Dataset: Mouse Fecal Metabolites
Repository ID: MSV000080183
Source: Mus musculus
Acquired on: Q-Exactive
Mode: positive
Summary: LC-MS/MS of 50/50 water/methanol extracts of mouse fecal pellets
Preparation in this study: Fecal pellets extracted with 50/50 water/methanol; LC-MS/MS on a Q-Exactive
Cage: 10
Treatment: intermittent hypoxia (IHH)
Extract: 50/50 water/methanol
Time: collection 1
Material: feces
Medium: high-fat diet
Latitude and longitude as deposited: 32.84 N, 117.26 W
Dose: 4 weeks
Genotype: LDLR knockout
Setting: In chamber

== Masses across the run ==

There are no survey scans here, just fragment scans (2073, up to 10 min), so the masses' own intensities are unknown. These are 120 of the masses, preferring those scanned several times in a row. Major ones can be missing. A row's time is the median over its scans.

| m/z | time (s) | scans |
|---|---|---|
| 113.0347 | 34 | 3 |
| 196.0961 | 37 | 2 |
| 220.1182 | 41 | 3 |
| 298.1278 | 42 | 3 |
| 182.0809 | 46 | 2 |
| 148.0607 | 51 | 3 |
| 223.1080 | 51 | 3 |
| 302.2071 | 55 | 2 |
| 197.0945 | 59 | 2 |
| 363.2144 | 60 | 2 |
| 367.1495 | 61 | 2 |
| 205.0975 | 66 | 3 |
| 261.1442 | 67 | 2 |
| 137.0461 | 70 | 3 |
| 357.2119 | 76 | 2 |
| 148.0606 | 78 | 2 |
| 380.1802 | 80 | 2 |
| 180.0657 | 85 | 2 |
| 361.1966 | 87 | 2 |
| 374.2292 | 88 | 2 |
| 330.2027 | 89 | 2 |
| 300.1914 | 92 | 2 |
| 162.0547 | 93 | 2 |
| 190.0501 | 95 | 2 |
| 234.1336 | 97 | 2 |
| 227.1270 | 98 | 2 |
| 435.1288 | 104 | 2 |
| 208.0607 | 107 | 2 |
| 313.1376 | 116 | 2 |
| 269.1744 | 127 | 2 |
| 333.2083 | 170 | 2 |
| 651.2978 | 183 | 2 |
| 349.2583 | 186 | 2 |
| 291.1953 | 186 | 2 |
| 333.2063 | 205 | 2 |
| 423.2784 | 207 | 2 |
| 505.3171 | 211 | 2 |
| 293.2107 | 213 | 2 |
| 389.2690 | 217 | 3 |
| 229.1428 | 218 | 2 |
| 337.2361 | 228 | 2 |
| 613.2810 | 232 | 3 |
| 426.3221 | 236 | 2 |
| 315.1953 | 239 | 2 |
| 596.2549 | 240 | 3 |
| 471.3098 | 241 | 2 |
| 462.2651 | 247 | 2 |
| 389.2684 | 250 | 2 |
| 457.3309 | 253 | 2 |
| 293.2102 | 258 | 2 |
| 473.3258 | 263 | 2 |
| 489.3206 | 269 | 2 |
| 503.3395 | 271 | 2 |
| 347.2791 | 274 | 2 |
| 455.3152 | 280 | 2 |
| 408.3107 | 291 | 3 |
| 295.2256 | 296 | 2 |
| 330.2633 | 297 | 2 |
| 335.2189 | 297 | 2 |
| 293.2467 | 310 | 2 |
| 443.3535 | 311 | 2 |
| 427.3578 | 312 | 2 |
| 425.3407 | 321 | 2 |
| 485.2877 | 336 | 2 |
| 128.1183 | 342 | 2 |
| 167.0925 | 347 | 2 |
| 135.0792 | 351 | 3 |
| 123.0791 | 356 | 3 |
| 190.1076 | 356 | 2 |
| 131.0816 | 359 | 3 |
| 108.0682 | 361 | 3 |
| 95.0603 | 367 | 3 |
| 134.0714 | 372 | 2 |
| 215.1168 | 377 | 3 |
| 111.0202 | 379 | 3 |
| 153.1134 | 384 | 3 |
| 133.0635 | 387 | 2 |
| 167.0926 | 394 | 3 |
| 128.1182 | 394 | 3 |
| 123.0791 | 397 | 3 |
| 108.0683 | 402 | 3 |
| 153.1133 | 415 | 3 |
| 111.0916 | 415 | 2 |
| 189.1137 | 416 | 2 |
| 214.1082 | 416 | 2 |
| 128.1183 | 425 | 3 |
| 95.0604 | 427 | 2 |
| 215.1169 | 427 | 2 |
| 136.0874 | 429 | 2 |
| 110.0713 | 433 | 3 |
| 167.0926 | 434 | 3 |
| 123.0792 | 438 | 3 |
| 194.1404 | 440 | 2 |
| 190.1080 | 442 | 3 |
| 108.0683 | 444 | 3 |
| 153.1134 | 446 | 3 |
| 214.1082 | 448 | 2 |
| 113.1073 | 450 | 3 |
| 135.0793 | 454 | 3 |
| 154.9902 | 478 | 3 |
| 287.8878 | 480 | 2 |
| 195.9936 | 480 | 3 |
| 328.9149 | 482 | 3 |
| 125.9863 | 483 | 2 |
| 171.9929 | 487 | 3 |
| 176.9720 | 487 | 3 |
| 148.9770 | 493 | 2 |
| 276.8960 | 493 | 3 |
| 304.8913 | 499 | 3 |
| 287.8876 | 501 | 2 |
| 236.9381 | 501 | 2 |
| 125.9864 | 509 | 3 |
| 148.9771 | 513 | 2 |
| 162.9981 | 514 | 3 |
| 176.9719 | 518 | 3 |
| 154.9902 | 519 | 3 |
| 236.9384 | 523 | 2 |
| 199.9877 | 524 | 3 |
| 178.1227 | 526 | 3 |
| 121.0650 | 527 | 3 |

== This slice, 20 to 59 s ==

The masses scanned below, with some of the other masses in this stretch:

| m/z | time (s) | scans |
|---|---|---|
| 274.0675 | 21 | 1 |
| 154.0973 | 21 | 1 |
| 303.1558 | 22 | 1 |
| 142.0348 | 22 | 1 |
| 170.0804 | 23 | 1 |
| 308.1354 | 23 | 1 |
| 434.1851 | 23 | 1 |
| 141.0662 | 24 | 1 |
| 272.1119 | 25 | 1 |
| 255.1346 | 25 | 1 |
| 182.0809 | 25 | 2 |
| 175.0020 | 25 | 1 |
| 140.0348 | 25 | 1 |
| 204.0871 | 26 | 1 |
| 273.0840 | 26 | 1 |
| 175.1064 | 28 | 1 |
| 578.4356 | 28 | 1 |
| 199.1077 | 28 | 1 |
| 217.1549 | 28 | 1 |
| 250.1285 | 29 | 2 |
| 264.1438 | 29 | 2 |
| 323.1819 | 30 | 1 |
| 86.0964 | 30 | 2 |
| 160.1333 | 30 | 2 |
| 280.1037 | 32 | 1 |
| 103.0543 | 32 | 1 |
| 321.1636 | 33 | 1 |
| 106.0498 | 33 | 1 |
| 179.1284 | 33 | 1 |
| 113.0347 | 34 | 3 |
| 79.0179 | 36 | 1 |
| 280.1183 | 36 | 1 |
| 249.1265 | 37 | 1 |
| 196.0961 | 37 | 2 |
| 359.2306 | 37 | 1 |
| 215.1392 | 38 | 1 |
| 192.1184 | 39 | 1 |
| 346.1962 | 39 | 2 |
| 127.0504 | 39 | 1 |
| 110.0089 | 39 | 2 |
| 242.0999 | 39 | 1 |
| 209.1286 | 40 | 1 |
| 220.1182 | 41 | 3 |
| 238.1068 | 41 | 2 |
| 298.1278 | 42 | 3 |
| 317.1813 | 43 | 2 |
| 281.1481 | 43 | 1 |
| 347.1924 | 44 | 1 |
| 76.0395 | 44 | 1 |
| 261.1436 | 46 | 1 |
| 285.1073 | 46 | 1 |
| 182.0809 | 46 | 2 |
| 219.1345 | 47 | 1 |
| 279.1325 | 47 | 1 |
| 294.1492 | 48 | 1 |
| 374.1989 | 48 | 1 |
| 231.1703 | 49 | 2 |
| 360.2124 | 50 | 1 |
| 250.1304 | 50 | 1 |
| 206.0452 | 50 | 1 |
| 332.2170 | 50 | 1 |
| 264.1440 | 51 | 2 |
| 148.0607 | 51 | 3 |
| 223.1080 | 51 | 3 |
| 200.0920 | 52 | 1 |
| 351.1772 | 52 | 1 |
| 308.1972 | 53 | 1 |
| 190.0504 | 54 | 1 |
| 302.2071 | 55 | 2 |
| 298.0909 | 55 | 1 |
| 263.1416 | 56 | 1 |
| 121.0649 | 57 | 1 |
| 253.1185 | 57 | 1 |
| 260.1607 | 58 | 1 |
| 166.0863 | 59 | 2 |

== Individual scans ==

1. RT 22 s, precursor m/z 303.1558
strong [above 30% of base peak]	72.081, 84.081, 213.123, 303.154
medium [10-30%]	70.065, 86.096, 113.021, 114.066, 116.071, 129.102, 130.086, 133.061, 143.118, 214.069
Tentative formulas, best first: C13H23N2O6+ 0.53. The first would be C13H22N2O6 as [M+H]+. Assuming C13H23N2O6+: peaks explained: 214.069 C9H12NO5+, 213.123 C10H17N2O3+, 143.118 C7H15N2O+, 133.061 C4H9N2O3+, 130.086 C6H12NO2+, 129.102 C6H13N2O+, 116.071 C5H10NO2+, 86.096 C5H12N+, 84.081 C5H10N+, 72.081 C4H10N+, 70.065 C4H8N+. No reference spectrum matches.

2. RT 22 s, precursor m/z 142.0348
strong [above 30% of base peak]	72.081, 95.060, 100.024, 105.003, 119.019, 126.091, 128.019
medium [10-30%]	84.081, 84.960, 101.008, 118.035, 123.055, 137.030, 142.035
Losses from the precursor: C2H2O to 100.024. Formula: undetermined. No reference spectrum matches.

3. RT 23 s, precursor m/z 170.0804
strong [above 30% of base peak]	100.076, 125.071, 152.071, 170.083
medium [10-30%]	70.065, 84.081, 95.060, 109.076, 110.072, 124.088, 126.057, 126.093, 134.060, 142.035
Ion C8H12NO3+, likely [M+H]+ of C8H11NO3; structure open.
Fragment ions: 70.065 = C4H8N+ (loss of C4H4O3) | 84.081 = C5H10N+ (loss of C3H2O3) | 100.076 = C5H10NO+ (loss of C3H2O2) | 134.060 = C8H8NO+ (loss of 2 H2O) | 152.071 = C8H10NO2+ (loss of H2O) | 170.083 = C8H12NO3+ precursor

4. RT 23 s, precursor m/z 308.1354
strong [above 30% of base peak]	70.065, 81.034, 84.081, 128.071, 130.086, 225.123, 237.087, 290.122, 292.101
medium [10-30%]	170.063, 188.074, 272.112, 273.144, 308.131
Ion formula probably C12H22NO8+.
Fragment ions: 70.065 = C4H8N+ | 81.034 = C5H5O+ | 84.081 = C5H10N+ | 128.071 = C6H10NO2+ (loss of C6H12O6) | 130.086 = C6H12NO2+ (loss of C6H10O6) | 272.112 = C12H18NO6+ (loss of 2 H2O) | 290.122 = C12H20NO7+ (loss of H2O) | 292.101 = C11H18NO8+ (loss of CH4) | 308.131 = C12H22NO8+ precursor

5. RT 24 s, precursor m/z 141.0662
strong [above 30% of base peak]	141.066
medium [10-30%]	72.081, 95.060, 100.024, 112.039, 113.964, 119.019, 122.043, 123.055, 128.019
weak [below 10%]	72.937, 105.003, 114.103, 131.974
Ion C6H9N2O2+, likely [M+H]+ of C6H8N2O2; structure open.

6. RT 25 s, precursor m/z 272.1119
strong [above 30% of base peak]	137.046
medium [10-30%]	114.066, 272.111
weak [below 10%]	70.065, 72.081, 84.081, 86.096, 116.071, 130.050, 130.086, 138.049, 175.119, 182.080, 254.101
Ion C10H19NNaO6+, likely [M+Na]+ of C10H19NO6; structure open. Another ion of the same compound would help confirm this.
Fragment ions: 70.065 = C4H8N+ | 84.081 = C5H10N+ (loss of C5H9NaO6) | 272.111 = C10H19NNaO6+ precursor

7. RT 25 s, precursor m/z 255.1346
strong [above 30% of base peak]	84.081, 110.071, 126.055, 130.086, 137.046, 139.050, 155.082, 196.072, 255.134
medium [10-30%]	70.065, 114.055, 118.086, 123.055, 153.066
Ion formula probably C12H19N2O4+. A better scan would help confirm this.
Fragment ions: 70.065 = C4H8N+ (loss of C8H11NO4) | 84.081 = C5H10N+ (loss of C7H9NO4) | 114.055 = C5H8NO2+ (loss of C7H11NO2) | 118.086 = C5H12NO2+ (loss of C7H7NO2) | 123.055 = C6H7N2O+ (loss of C6H12O3) | 126.055 = C6H8NO2+ (loss of C6H11NO2) | 130.086 = C6H12NO2+ (loss of C6H7NO2) | 139.050 = C6H7N2O2+ (loss of C6H12O2) | 153.066 = C7H9N2O2+ (loss of C5H10O2) | 155.082 = C7H11N2O2+ (loss of C5H8O2) | 255.134 = C12H19N2O4+ precursor
Structure candidates for C12H18N2O4 [M+H]+, most likely first: Pyridosine, Cc1cc(=O)c(O)cn1CCCCC(N)C(=O)O (0.14) | Furosine, NC(CCCCNCC(=O)c1ccco1)C(=O)O (0.04) | other (0.82)

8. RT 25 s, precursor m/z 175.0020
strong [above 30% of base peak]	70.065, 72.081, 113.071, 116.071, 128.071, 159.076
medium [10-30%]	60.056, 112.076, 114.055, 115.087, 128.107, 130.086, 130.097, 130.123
Formula: undetermined. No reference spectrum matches.

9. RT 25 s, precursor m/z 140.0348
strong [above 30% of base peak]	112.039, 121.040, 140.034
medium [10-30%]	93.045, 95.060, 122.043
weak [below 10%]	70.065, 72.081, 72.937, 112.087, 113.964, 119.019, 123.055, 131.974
Ion formula probably C6H6NO3+.

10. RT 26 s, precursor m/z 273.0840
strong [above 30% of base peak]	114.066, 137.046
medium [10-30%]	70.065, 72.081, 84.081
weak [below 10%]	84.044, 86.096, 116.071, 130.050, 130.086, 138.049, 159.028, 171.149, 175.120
Ion formula probably C10H9N8O2+. A better scan would help confirm this.
Fragment ions: 84.044 = C4H6NO+ (loss of C6H3N7O) | 137.046 = C5H5N4O+ (loss of C5H4N4O)

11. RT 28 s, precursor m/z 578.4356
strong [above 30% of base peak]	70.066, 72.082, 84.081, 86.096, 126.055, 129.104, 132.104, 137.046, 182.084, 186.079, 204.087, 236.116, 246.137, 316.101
Fragments with one fitting formula: 86.096 C5H12N+, 84.081 C5H10N+, 72.082 C4H10N+, 70.066 C4H8N+. Formula: undetermined. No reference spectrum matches.

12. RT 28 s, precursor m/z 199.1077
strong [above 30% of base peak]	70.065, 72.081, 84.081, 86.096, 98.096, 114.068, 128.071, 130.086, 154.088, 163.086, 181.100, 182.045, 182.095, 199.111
Losses from the precursor: 2 H2O to 163.086, C5H7NO3 to 70.065. Tentative formulas, best first: C9H15N2O3+ 0.86. The first would be C9H14N2O3 as [M+H]+. Assuming C9H15N2O3+: peaks explained: 163.086 C9H11N2O+, 130.086 C6H12NO2+, 128.071 C6H10NO2+, 98.096 C6H12N+, 86.096 C5H12N+, 84.081 C5H10N+, 72.081 C4H10N+, 70.065 C4H8N+. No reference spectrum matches.

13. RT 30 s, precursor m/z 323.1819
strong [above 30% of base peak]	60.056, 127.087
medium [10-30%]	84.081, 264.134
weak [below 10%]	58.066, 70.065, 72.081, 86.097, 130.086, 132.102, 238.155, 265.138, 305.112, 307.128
Fragments with one fitting formula: 86.097 C5H12N+, 84.081 C5H10N+, 72.081 C4H10N+, 70.065 C4H8N+, 58.066 C3H8N+. Tentative formulas, best first: C13H27N2O7+ 0.09. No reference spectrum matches.

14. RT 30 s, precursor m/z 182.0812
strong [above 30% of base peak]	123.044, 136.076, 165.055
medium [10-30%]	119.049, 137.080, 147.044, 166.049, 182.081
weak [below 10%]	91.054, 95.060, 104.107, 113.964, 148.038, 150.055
[M+H]+ of C9H11NO3. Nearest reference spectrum Tyrosine, OC(=O)C(N)Cc1ccc(O)cc1; the fit is partial, so an isomer is as likely. (Carboxylic acids and derivatives).
Fragment ions: 91.054 = C7H7+ (loss of C2H5NO3) | 119.049 = C8H7O+ (loss of CH5NO2) | 123.044 = C7H7O2+ (loss of C2H5NO) | 136.076 = C8H10NO+ (loss of CH2O2) | 147.044 = C9H7O2+ (loss of H2O + NH3) | 165.055 = C9H9O3+ (loss of NH3) | 182.081 = C9H12NO3+ precursor

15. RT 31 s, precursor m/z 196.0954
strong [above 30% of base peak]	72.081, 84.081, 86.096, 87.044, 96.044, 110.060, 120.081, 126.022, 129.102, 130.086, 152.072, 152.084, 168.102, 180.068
Tentative formulas, best first: C10H14NO3+ 0.62. The first would be C10H13NO3 as [M+H]+. Assuming C10H14NO3+: fragments: 168.102 C9H14NO2+, 130.086 C6H12NO2+, 120.081 C8H10N+, 110.060 C6H8NO+, 96.044 C5H6NO+, 87.044 C4H7O2+, 84.081 C5H10N+, 72.081 C4H10N+. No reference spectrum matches.

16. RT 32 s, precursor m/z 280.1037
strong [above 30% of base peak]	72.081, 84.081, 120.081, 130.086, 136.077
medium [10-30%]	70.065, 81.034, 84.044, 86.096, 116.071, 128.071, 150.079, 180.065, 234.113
Ion formula probably C10H18NO8+.
Fragment ions: 70.065 = C4H8N+ | 72.081 = C4H10N+ | 81.034 = C5H5O+ (loss of C5H13NO7) | 84.044 = C4H6NO+ (loss of C6H12O7) | 84.081 = C5H10N+ (loss of C5H8O8) | 86.096 = C5H12N+ (loss of C5H6O8) | 116.071 = C5H10NO2+ (loss of C5H8O6) | 120.081 = C8H10N+ | 128.071 = C6H10NO2+ (loss of C4H8O6) | 130.086 = C6H12NO2+ (loss of C4H6O6) | 180.065 = C9H10NO3+

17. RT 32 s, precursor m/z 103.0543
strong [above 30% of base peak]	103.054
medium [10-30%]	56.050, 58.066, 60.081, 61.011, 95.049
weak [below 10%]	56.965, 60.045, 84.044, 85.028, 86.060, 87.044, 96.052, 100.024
The ion is C8H7+. A better scan would help confirm this.

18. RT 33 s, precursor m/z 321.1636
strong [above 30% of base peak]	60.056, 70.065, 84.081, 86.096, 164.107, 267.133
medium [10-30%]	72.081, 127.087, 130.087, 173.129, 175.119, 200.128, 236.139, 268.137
Ion formula probably C13H25N2O7+. The call may need more than this one scan.
Fragment ions: 70.065 = C4H8N+ | 72.081 = C4H10N+ | 84.081 = C5H10N+ | 86.096 = C5H12N+ | 127.087 = C6H11N2O+ (loss of C7H14O6) | 130.087 = C6H12NO2+ (loss of C7H13NO5) | 164.107 = C10H14NO+ | 173.129 = C8H17N2O2+ (loss of C5H8O5) | 200.128 = C10H18NO3+ (loss of C3H7NO4) | 267.133 = C13H19N2O4+ (loss of 3 H2O)

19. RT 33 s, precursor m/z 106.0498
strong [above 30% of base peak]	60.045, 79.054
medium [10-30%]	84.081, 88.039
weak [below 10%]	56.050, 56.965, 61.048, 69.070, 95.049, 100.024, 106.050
Likely SERINE, NC(CO)C(=O)O (C3H7NO3, [M+H]+). Class: Carboxylic acids and derivatives. A better scan would help confirm this.
Fragment ions: 60.045 = C2H6NO+ (loss of CH2O2) | 88.039 = C3H6NO2+ (loss of H2O) | 106.050 = C3H8NO3+ precursor
Structure candidates for C3H7NO3 [M+H]+, most likely first: SERINE, NC(CO)C(=O)O (0.79) | other (0.21)

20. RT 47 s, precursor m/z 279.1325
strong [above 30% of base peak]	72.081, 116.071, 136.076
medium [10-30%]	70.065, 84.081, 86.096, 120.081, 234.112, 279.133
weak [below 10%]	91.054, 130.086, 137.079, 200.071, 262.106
[M+H]+ of C14H18N2O4. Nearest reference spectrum tyrosyl-proline, NC(Cc1ccc(O)cc1)C(=O)N1CCCC1C(=O)O; the fit is partial, so an isomer is as likely. Belongs to Organic acids and derivatives / Carboxylic acids and derivatives.
Fragment ions: 70.065 = C4H8N+ | 72.081 = C4H10N+ | 84.081 = C5H10N+ (loss of C9H9NO4) | 86.096 = C5H12N+ (loss of C9H7NO4) | 91.054 = C7H7+ (loss of C7H12N2O4) | 116.071 = C5H10NO2+ (loss of C9H9NO2) | 120.081 = C8H10N+ (loss of C6H9NO4) | 136.076 = C8H10NO+ (loss of C6H9NO3) | 234.112 = C13H16NO3+ (loss of CH3NO) | 262.106 = C14H16NO4+ (loss of NH3) | 279.133 = C14H19N2O4+ precursor

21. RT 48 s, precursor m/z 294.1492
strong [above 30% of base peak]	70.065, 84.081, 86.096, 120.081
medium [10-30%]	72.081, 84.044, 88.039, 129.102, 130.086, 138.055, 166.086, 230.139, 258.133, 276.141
Level 4: C19H19NO2 | [M+H]+.
Fragment ions: 70.065 = C4H8N+ | 72.081 = C4H10N+ | 84.044 = C4H6NO+ | 84.081 = C5H10N+ | 86.096 = C5H12N+ | 88.039 = C3H6NO2+ | 120.081 = C8H10N+ (loss of C11H10O2) | 130.086 = C6H12NO2+ (loss of C13H8) | 138.055 = C7H8NO2+ (loss of C12H12) | 166.086 = C9H12NO2+ (loss of C10H8) | 276.141 = C19H18NO+ (loss of H2O)

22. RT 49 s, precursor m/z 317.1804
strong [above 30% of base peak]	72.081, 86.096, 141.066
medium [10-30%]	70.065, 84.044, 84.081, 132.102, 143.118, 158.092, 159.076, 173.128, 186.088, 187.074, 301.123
Ion C13H25N4O5+, likely [M+H]+ of C13H24N4O5; structure open.
Fragment ions: 70.065 = C4H8N+ | 72.081 = C4H10N+ | 84.044 = C4H6NO+ | 84.081 = C5H10N+ | 86.096 = C5H12N+ | 132.102 = C6H14NO2+ (loss of C7H11N3O3) | 141.066 = C6H9N2O2+ (loss of C7H16N2O3) | 143.118 = C7H15N2O+ (loss of C6H10N2O4) | 158.092 = C6H12N3O2+ (loss of C7H13NO3) | 159.076 = C6H11N2O3+ (loss of C7H14N2O2) | 173.128 = C8H17N2O2+ (loss of C5H8N2O3) | 186.088 = C7H12N3O3+ (loss of C6H13NO2)

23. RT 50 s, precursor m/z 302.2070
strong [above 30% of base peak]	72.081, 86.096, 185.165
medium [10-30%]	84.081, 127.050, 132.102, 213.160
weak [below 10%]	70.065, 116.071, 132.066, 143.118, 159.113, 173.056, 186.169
Ion C14H28N3O4+, likely [M+H]+ of C14H27N3O4; structure open. Class: Polypeptides.
Fragment ions: 70.065 = C4H8N+ | 72.081 = C4H10N+ | 84.081 = C5H10N+ | 86.096 = C5H12N+ | 116.071 = C5H10NO2+ (loss of C9H18N2O2) | 127.050 = C5H7N2O2+ (loss of C9H21NO2) | 132.066 = C5H10NO3+ (loss of C9H18N2O) | 132.102 = C6H14NO2+ (loss of C8H14N2O2) | 143.118 = C7H15N2O+ (loss of C7H13NO3) | 159.113 = C7H15N2O2+ (loss of C7H13NO2) | 173.056 = C6H9N2O4+ (loss of C8H19N) | 185.165 = C10H21N2O+ (loss of C4H7NO3) | 213.160 = C11H21N2O2+ (loss of C3H7NO2)
Structure candidates for C14H27N3O4 [M+H]+, most likely first: Ile-Val-Ala, CCC(C)C(N)C(=O)NC(C(=O)NC(C)C(=O)O)C(C)C (0.06) | Val-Ile-Ala, CCC(C)C(NC(=O)C(N)C(C)C)C(=O)NC(C)C(=O)O (0.04) | other (0.90)

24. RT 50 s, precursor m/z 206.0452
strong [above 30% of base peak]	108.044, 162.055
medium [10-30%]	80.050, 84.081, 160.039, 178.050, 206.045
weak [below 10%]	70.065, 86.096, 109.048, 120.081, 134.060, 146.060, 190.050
The ion is C10H8NO4+.
Fragment ions: 108.044 = C6H6NO+ (loss of C4H2O3) | 134.060 = C8H8NO+ (loss of C2O3) | 160.039 = C9H6NO2+ (loss of CH2O2) | 162.055 = C9H8NO2+ (loss of CO2) | 178.050 = C9H8NO3+ (loss of CO) | 206.045 = C10H8NO4+ precursor

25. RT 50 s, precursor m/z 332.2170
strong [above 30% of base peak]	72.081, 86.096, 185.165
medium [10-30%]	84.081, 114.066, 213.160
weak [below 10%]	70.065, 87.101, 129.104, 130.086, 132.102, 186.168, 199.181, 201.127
Ion C15H30N3O5+, likely [M+H]+ of C15H29N3O5; structure open.
Fragment ions: 70.065 = C4H8N+ | 72.081 = C4H10N+ | 84.081 = C5H10N+ | 86.096 = C5H12N+ | 114.066 = C4H8N3O+ | 130.086 = C6H12NO2+ | 132.102 = C6H14NO2+ | 185.165 = C10H21N2O+ (loss of C5H9NO4) | 199.181 = C11H23N2O+ (loss of C4H7NO4) | 201.127 = C14H17O+ | 213.160 = C11H21N2O2+ (loss of C4H9NO3)
Structure candidates for C15H29N3O5 [M+H]+, most likely first: Leu-Val-Thr, CC(C)CC(N)C(=O)NC(C(=O)NC(C(=O)O)C(C)O)C(C)C (0.09) | Ile-Val-Thr, CCC(C)C(N)C(=O)NC(C(=O)NC(C(=O)O)C(C)O)C(C)C (0.03) | other (0.88)

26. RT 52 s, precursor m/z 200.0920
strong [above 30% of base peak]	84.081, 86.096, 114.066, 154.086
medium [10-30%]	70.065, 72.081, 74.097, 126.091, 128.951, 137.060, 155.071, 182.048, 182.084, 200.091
The ion is C9H14NO4+.
Fragment ions: 70.065 = C4H8N+ (loss of C5H6O4) | 72.081 = C4H10N+ (loss of C5H4O4) | 84.081 = C5H10N+ (loss of C4H4O4) | 86.096 = C5H12N+ (loss of C4H2O4) | 126.091 = C7H12NO+ (loss of C2H2O3) | 137.060 = C8H9O2+ (loss of CH5NO2) | 154.086 = C8H12NO2+ (loss of CH2O2) | 155.071 = C8H11O3+ (loss of CH3NO) | 200.091 = C9H14NO4+ precursor
Structure candidates for C9H13NO4 [M+H]+, most likely first: 1-(2-oxopropanoyl)piperidine-2-carboxylic acid, CC(=O)C(=O)N1CCCCC1C(=O)O (0.13) | other (0.87)

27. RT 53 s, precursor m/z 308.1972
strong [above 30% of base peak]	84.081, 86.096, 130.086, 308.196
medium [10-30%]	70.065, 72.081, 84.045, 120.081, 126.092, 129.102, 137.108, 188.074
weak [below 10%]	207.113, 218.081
Ion C16H26N3O3+, likely [M+H]+ of C16H25N3O3; structure open. A better scan would help confirm this.
Fragment ions: 70.065 = C4H8N+ | 72.081 = C4H10N+ | 84.045 = C4H6NO+ | 84.081 = C5H10N+ | 86.096 = C5H12N+ | 120.081 = C8H10N+ (loss of C8H16N2O3) | 126.092 = C7H12NO+ (loss of C9H14N2O2) | 129.102 = C6H13N2O+ (loss of C10H13NO2) | 130.086 = C6H12NO2+ (loss of C10H14N2O) | 137.108 = C8H13N2+ (loss of C8H13NO3) | 207.113 = C11H15N2O2+ (loss of C5H11NO) | 308.196 = C16H26N3O3+ precursor

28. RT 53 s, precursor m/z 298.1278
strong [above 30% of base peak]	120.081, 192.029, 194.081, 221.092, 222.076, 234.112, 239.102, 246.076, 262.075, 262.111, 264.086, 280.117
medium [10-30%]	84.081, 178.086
Ion C14H20NO6+, likely [M+H]+ of C14H19NO6; structure open.
Fragment ions: 84.081 = C5H10N+ | 120.081 = C8H10N+ (loss of C6H10O6) | 178.086 = C10H12NO2+ (loss of C4H8O4) | 194.081 = C10H12NO3+ (loss of C4H8O3) | 222.076 = C11H12NO4+ (loss of C3H8O2) | 234.112 = C13H16NO3+ (loss of CH2O2 + H2O) | 246.076 = C13H12NO4+ | 264.086 = C13H14NO5+ | 280.117 = C14H18NO5+ (loss of H2O)

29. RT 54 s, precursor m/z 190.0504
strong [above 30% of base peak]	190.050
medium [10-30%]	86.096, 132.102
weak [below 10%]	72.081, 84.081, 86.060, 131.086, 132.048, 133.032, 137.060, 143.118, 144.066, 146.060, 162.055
Ion formula probably C10H8NO3+. Another ion of the same compound would help confirm this.

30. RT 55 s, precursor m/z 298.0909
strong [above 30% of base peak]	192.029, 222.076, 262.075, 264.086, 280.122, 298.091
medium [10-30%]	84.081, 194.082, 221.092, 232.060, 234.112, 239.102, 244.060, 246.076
Ion formula probably C13H16NO7+.
Fragment ions: 84.081 = C5H10N+ | 192.029 = C9H6NO4+ (loss of C4H10O3) | 194.082 = C10H12NO3+ (loss of C3H4O4) | 222.076 = C11H12NO4+ (loss of C2H4O3) | 232.060 = C12H10NO4+ | 244.060 = C13H10NO4+ (loss of 3 H2O) | 298.091 = C13H16NO7+ precursor

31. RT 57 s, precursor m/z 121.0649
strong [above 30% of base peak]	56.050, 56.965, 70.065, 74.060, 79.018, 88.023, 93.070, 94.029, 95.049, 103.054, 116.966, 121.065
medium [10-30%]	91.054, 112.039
Losses from the precursor: H2O to 103.054, CO to 93.070, CH2O to 91.054, C3H6 to 79.018. Fragments with one fitting formula: 103.054 C8H7+, 93.070 C7H9+, 91.054 C7H7+, 79.018 C5H3O+. Formula: undetermined. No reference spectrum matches.

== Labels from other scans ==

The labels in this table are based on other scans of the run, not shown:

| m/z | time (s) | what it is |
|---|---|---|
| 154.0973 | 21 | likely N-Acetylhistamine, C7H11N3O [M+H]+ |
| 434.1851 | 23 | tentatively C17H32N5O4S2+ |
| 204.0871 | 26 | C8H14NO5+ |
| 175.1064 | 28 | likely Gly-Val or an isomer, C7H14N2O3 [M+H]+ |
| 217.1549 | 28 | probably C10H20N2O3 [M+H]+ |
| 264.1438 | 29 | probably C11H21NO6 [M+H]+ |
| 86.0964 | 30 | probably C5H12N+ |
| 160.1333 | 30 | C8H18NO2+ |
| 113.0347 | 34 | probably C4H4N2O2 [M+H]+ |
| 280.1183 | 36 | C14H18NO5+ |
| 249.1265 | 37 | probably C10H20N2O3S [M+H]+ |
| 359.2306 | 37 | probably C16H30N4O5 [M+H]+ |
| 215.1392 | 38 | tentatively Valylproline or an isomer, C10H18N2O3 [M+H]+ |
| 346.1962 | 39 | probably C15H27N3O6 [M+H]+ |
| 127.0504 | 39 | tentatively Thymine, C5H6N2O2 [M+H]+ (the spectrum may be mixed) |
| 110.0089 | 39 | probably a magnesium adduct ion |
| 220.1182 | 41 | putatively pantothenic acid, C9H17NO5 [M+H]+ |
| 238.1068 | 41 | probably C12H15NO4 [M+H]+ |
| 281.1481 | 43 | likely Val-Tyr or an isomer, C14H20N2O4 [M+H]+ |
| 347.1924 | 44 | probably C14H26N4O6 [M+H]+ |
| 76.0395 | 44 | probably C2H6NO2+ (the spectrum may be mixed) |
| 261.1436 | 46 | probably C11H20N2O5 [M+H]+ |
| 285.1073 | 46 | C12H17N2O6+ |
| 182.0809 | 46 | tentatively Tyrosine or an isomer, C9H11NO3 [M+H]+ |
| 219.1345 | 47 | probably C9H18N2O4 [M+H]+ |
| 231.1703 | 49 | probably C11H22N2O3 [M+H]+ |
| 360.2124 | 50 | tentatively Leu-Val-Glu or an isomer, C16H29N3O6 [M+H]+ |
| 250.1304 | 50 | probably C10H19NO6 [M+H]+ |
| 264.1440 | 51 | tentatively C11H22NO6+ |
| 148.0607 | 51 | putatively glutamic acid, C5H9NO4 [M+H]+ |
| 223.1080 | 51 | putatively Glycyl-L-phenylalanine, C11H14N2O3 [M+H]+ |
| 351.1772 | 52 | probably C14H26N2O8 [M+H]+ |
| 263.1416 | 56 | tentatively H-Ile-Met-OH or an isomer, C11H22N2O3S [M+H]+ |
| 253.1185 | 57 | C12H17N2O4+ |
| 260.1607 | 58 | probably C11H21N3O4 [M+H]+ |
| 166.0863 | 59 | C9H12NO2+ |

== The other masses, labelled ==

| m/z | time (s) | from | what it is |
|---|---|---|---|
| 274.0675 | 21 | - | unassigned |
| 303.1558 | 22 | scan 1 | unassigned |
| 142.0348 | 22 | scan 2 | unassigned |
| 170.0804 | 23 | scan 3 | probably C8H11NO3 [M+H]+ |
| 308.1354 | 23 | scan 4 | tentatively C12H22NO8+ |
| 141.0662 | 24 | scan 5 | probably C6H8N2O2 [M+H]+ |
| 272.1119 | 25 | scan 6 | probably C10H19NO6 [M+Na]+ |
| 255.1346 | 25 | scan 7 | tentatively C12H19N2O4+ |
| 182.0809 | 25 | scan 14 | tentatively Tyrosine or an isomer, C9H11NO3 [M+H]+ |
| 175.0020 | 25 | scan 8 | unassigned |
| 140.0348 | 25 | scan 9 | tentatively C6H6NO3+ |
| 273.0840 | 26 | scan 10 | tentatively C10H9N8O2+ |
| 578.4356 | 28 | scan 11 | unassigned |
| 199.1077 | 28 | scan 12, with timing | probably [M+NH4]+ of the molecule that gives 182.0809 (tentatively Tyrosine or an isomer) |
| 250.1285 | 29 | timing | probably [M+H]+ of the molecule that gives 272.1119 (C10H19NO6) |
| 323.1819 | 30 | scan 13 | unassigned |
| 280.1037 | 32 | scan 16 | tentatively C10H18NO8+ |
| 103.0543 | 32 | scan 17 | probably C8H7+ |
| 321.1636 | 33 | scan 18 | tentatively C13H25N2O7+ |
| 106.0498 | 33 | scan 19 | likely SERINE, C3H7NO3 [M+H]+ |
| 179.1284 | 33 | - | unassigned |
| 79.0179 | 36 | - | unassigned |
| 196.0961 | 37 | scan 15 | unassigned |
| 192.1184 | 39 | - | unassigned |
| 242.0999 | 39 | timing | probably [M+Na]+ of the molecule that gives 220.1182 (putatively pantothenic acid) |
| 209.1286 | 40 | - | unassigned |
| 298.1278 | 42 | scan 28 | probably C14H19NO6 [M+H]+ |
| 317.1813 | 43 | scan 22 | probably C13H24N4O5 [M+H]+ |
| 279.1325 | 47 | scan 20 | tentatively tyrosyl-proline or an isomer, C14H18N2O4 [M+H]+ |
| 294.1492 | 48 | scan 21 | probably C19H19NO2 [M+H]+ |
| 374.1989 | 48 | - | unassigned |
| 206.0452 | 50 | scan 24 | C10H8NO4+ |
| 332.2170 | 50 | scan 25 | probably C15H29N3O5 [M+H]+ |
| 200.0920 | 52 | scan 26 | C9H14NO4+ |
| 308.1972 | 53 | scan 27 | probably C16H25N3O3 [M+H]+ |
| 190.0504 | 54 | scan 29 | tentatively C10H8NO3+ |
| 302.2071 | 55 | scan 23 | probably C14H27N3O4 [M+H]+ |
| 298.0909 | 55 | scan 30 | tentatively C13H16NO7+ |
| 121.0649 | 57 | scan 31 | unassigned |

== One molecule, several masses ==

- At 25 s, 2 masses probably come from one molecule, C10H19NO6: 272.1119 [M+Na]+ and 250.1285 [M+H]+.
- At 25 s, 2 masses probably come from one molecule, tentatively Tyrosine or an isomer (C9H11NO3): 182.0809 [M+H]+ and 199.1077 [M+NH4]+.
- At 41 s, 2 masses probably come from one molecule, putatively pantothenic acid (C9H17NO5): 220.1182 [M+H]+ and 242.0999 [M+Na]+.